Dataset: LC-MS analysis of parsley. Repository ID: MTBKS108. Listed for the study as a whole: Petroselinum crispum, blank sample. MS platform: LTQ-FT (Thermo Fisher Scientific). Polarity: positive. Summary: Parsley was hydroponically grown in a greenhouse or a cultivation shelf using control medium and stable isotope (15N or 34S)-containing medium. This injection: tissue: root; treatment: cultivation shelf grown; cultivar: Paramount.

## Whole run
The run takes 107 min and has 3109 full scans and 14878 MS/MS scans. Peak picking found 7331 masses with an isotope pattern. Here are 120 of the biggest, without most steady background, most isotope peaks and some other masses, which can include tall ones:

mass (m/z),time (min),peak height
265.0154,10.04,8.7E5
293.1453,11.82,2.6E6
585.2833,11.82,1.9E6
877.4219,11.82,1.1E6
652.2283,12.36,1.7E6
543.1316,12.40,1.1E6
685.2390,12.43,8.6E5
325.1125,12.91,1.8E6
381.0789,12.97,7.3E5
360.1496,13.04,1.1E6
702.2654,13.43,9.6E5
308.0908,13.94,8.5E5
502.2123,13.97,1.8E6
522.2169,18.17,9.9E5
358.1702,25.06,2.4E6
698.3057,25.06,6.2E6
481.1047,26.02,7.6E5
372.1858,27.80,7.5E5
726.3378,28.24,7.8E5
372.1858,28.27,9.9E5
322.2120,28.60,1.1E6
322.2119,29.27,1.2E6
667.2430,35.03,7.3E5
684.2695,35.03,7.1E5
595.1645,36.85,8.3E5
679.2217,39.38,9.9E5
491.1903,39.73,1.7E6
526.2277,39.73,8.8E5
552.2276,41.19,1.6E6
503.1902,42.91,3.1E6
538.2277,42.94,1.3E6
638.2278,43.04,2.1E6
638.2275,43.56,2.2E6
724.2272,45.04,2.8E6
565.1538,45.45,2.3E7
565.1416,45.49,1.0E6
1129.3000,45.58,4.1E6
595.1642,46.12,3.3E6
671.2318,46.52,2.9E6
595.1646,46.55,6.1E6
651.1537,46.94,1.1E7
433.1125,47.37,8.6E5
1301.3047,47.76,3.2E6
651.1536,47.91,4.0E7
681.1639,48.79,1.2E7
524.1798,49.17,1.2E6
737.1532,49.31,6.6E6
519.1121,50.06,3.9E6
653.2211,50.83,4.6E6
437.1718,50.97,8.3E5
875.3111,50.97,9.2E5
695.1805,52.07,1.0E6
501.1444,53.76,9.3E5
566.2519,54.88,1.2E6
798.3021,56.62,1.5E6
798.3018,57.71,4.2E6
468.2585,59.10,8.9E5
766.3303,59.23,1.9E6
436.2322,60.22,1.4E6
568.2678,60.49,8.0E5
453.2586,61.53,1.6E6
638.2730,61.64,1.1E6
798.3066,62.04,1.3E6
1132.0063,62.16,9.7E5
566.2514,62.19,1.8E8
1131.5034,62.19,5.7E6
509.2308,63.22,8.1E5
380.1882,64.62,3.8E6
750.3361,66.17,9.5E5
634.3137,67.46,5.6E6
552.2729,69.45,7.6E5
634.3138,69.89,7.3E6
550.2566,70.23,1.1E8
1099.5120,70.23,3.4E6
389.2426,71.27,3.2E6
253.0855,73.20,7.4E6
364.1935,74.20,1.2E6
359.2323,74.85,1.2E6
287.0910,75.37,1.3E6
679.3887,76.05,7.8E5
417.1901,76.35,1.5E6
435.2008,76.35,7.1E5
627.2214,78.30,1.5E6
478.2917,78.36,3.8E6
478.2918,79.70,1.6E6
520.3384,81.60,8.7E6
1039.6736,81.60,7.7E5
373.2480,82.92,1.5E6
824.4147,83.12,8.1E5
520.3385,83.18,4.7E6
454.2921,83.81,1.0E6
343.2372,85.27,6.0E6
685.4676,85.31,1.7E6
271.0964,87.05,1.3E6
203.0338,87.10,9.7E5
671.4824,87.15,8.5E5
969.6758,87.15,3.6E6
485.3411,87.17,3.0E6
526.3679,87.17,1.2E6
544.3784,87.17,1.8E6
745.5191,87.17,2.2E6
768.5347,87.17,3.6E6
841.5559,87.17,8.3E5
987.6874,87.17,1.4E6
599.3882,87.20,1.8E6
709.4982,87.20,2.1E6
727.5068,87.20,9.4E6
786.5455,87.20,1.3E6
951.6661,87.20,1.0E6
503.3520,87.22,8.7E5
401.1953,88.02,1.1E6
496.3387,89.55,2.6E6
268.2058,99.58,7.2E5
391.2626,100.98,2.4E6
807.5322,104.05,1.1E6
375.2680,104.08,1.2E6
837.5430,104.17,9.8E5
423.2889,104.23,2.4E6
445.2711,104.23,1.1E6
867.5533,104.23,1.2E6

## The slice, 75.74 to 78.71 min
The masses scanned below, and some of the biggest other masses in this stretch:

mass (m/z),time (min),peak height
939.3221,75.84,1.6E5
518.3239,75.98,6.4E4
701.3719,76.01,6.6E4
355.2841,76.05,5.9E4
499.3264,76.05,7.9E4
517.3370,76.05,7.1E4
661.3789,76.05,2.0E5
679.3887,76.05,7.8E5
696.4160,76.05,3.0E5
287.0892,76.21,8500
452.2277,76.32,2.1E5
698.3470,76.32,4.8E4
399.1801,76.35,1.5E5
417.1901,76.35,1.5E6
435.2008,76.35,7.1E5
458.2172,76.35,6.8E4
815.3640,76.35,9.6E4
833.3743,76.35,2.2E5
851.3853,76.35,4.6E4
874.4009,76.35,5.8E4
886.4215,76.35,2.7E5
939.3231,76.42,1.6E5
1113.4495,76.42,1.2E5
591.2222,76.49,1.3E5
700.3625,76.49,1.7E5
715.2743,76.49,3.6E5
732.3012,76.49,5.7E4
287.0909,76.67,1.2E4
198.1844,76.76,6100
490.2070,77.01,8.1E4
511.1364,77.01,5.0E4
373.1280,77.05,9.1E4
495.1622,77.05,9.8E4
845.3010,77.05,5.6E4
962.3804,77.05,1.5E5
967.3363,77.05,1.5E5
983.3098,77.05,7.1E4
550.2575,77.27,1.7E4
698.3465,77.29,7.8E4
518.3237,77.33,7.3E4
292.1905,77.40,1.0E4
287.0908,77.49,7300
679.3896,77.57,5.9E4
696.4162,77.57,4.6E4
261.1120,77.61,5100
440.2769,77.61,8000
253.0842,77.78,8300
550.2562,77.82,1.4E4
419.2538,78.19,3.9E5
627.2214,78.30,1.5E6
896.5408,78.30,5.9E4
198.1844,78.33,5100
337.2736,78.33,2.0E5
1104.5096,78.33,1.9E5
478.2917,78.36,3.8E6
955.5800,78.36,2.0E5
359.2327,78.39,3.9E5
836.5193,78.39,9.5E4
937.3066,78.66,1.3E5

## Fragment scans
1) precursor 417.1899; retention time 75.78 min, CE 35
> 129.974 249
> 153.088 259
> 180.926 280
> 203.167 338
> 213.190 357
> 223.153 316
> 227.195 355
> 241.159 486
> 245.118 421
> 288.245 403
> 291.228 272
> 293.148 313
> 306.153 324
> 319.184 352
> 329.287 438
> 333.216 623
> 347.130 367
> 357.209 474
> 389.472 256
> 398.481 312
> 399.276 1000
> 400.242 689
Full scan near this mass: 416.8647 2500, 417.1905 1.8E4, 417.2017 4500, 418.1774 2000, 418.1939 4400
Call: Mass differences fit C6H8O6 to 241.159. No formula scored well. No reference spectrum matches.

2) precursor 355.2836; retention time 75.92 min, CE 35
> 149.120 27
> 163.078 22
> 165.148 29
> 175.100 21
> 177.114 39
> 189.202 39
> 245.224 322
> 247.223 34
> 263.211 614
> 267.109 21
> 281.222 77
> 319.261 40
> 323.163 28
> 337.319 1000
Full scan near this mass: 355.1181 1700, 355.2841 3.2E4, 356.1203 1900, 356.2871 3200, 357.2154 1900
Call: Best ion formula, uncertain: C21H39O4+. A better scan would help confirm this. Some main peaks are unassigned, so the spectrum may be mixed.

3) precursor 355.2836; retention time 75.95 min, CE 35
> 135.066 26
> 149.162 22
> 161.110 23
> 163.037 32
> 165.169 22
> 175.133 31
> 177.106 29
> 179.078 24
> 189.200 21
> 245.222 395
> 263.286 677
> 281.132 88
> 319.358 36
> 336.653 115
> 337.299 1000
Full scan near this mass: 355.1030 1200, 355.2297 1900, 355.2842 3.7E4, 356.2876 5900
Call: Best ion formula, uncertain: C21H39O4+. Some main peaks are unassigned, so the spectrum may be mixed.

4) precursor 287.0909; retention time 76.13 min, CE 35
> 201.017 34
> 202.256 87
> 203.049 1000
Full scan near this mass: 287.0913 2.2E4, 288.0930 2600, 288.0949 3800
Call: Candidate ion formulas, none certain: C16H15O5+ 0.73. The first would be C16H14O5 as [M+H]+. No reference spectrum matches.

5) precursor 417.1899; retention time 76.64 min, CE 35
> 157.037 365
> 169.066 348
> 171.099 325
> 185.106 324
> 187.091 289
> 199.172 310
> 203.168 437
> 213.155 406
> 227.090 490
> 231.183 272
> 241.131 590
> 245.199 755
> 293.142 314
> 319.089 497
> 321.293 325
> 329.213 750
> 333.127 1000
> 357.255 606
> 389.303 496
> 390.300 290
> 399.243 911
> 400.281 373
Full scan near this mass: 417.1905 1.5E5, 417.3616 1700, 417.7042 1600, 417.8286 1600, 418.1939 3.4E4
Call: No formula scored well. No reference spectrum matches.

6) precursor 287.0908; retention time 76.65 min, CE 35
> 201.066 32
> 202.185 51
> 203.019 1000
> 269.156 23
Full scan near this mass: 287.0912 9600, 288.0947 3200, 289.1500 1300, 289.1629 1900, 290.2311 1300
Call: Best ion formula, uncertain: C16H15O5+. A better scan would help confirm this. Some main peaks are unassigned, so the spectrum may be mixed.

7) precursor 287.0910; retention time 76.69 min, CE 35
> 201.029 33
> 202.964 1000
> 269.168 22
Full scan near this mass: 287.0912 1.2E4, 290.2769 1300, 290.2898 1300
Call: Best ion formula, uncertain: C16H15O5+. A better scan would help confirm this. Some main peaks are unassigned, so the spectrum may be mixed.

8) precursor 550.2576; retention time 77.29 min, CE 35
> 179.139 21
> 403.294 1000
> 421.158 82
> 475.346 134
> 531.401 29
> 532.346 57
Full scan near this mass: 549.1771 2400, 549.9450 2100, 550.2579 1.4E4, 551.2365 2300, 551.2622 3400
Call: Candidate ion formulas, none certain: C27H40N3O7S+ 0.40. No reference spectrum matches.

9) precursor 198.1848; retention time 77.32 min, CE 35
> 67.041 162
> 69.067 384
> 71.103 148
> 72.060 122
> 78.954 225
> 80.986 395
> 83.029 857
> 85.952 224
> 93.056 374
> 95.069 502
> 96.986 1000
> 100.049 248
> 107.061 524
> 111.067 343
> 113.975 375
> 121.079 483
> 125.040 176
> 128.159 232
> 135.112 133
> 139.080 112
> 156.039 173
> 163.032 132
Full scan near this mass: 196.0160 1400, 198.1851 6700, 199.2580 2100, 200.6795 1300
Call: Best ion formula, uncertain: C12H24NO+. Some main peaks are unassigned, so the spectrum may be mixed.

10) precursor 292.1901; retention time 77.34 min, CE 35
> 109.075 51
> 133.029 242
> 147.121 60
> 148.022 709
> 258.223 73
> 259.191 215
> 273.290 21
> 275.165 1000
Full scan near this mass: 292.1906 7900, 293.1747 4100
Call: Best ion formula, uncertain: C17H26NO3+.

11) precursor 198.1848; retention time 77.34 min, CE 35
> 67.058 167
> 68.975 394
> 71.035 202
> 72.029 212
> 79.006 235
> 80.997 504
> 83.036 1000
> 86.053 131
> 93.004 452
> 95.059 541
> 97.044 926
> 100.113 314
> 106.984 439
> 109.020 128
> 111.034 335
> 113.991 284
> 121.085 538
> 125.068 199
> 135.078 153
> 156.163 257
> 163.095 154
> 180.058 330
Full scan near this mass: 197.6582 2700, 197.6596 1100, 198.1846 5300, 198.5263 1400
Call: Best ion formula, uncertain: C12H24NO+. Some main peaks are unassigned, so the spectrum may be mixed.

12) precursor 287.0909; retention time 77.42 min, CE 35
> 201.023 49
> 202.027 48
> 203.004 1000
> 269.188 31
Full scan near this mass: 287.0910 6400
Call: Best ion formula, uncertain: C16H15O5+. A better scan would help confirm this. Some main peaks are unassigned, so the spectrum may be mixed.

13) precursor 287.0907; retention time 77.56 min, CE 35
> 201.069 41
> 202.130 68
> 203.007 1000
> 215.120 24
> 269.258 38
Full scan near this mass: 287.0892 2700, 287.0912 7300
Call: Best ion formula, uncertain: C16H15O5+. A better scan would help confirm this. Some main peaks are unassigned, so the spectrum may be mixed.

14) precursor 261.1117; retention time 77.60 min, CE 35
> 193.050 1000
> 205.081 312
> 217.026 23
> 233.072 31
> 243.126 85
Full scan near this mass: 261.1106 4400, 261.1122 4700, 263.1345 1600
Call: Best ion formula, uncertain: C15H17O4+. (p = 0.63).
Peak formulas, by exact mass: 193.050 C10H9O4+ (C5H8 lost)

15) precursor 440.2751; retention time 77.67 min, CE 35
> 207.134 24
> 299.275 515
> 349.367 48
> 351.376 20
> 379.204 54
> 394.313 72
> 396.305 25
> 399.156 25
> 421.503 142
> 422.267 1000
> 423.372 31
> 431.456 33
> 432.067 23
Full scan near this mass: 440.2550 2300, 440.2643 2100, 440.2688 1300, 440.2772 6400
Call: Candidate ion formulas, none certain: C20H43NO7P+ 0.18. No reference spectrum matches.

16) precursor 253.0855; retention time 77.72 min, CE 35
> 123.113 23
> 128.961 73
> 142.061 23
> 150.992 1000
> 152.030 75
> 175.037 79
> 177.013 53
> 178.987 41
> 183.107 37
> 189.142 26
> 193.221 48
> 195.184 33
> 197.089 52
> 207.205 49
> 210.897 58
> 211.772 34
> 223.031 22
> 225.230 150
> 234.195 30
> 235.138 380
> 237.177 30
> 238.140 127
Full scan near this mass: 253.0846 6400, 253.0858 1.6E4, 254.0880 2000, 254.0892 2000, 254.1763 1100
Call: Best ion formula, uncertain: C16H13O3+. A better scan would help confirm this. Some main peaks are unassigned, so the spectrum may be mixed.

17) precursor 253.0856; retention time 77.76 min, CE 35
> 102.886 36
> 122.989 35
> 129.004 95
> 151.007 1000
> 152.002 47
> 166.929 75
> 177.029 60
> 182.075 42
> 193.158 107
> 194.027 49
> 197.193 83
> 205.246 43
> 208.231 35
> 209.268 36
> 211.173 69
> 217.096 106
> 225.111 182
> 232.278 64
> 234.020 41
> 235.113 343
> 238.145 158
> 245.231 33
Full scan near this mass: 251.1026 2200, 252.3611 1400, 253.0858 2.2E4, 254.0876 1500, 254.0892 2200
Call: Best ion formula, uncertain: C16H13O3+. A better scan would help confirm this. Some main peaks are unassigned, so the spectrum may be mixed.

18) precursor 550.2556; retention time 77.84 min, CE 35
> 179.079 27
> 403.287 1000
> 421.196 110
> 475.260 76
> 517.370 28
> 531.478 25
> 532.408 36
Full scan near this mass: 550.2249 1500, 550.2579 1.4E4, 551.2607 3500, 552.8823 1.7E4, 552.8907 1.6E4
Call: Candidate ion formulas, none certain: C25H41N3NaO7S+ 0.24. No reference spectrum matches.

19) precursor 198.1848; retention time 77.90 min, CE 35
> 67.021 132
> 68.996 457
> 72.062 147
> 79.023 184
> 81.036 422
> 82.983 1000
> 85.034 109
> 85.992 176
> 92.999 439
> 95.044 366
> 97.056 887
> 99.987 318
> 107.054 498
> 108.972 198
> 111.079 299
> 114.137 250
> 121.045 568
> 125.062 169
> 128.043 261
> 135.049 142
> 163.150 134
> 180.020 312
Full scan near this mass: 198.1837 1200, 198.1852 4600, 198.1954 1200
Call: Best ion formula, uncertain: C12H24NO+. Some main peaks are unassigned, so the spectrum may be mixed.

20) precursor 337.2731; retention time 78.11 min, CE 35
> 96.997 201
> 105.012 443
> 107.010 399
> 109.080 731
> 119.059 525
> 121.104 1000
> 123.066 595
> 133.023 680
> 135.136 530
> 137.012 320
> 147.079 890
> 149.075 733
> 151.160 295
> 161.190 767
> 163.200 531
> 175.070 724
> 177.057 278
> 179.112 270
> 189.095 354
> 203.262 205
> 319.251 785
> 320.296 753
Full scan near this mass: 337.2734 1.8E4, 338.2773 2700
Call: Best ion formula, uncertain: C21H37O3+. A better scan would help confirm this. Some main peaks are unassigned, so the spectrum may be mixed.

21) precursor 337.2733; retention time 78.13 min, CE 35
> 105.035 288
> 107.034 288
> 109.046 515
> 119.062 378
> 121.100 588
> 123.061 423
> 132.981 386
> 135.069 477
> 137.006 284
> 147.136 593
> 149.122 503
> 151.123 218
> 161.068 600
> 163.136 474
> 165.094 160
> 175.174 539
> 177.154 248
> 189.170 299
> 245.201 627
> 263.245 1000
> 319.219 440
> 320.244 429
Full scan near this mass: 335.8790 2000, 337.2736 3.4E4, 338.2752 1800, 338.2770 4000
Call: Best ion formula, uncertain: C21H37O3+. A better scan would help confirm this. Some main peaks are unassigned, so the spectrum may be mixed.

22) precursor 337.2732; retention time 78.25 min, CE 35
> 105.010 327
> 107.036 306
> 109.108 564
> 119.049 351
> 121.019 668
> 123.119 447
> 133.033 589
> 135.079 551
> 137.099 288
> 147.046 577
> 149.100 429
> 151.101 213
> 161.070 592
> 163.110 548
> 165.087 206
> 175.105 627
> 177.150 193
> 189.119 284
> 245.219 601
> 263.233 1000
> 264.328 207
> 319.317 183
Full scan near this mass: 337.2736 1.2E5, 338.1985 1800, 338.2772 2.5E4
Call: Best ion formula, uncertain: C21H37O3+. A better scan would help confirm this. Some main peaks are unassigned, so the spectrum may be mixed.

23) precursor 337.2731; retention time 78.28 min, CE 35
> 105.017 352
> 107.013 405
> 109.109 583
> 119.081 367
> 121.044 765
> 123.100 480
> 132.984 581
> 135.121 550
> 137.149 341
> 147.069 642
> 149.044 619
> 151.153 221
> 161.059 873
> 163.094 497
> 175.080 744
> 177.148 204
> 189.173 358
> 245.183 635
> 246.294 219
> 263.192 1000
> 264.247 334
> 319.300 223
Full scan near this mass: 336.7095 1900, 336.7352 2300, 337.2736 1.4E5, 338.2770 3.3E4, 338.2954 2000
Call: Best ion formula, uncertain: C21H37O3+. A better scan would help confirm this. Some main peaks are unassigned, so the spectrum may be mixed.

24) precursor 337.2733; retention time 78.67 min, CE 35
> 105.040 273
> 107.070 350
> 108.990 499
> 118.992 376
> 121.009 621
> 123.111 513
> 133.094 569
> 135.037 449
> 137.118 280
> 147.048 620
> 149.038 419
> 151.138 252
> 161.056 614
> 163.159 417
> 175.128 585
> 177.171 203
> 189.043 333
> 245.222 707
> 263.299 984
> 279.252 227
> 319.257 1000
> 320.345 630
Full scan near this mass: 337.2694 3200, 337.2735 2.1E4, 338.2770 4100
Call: Best ion formula, uncertain: C21H37O3+. Some main peaks are unassigned, so the spectrum may be mixed.

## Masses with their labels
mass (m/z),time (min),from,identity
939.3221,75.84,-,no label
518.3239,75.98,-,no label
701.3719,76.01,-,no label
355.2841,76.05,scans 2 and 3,tentatively C21H39O4+ (the spectrum may be mixed)
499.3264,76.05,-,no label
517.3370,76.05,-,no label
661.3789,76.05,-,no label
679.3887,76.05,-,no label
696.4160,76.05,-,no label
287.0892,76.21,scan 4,no label
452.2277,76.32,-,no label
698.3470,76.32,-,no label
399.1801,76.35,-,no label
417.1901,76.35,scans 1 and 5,no label
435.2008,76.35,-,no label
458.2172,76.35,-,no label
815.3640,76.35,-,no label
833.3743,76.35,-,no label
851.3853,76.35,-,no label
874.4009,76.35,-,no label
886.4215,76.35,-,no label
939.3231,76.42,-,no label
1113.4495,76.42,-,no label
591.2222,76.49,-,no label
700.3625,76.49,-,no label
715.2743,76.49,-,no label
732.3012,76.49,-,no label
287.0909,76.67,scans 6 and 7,tentatively C16H15O5+ (the spectrum may be mixed)
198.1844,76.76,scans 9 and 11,tentatively C12H24NO+ (the spectrum may be mixed)
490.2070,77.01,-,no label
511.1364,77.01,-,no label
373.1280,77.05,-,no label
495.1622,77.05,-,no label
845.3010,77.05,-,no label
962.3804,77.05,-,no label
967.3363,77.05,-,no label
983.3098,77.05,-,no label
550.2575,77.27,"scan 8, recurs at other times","no label (perhaps background, or a peak's tail)"
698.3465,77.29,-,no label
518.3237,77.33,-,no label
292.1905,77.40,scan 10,tentatively C17H26NO3+
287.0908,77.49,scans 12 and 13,tentatively C16H15O5+ (the spectrum may be mixed)
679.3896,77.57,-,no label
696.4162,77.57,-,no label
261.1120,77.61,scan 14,tentatively C15H17O4+
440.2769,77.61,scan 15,no label
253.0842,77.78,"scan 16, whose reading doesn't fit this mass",no label
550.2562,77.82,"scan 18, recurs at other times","no label (perhaps background, or a peak's tail)"
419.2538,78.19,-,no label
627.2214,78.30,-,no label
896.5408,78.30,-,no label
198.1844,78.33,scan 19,tentatively C12H24NO+ (the spectrum may be mixed)
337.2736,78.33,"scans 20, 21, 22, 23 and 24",tentatively C21H37O3+ (the spectrum may be mixed)
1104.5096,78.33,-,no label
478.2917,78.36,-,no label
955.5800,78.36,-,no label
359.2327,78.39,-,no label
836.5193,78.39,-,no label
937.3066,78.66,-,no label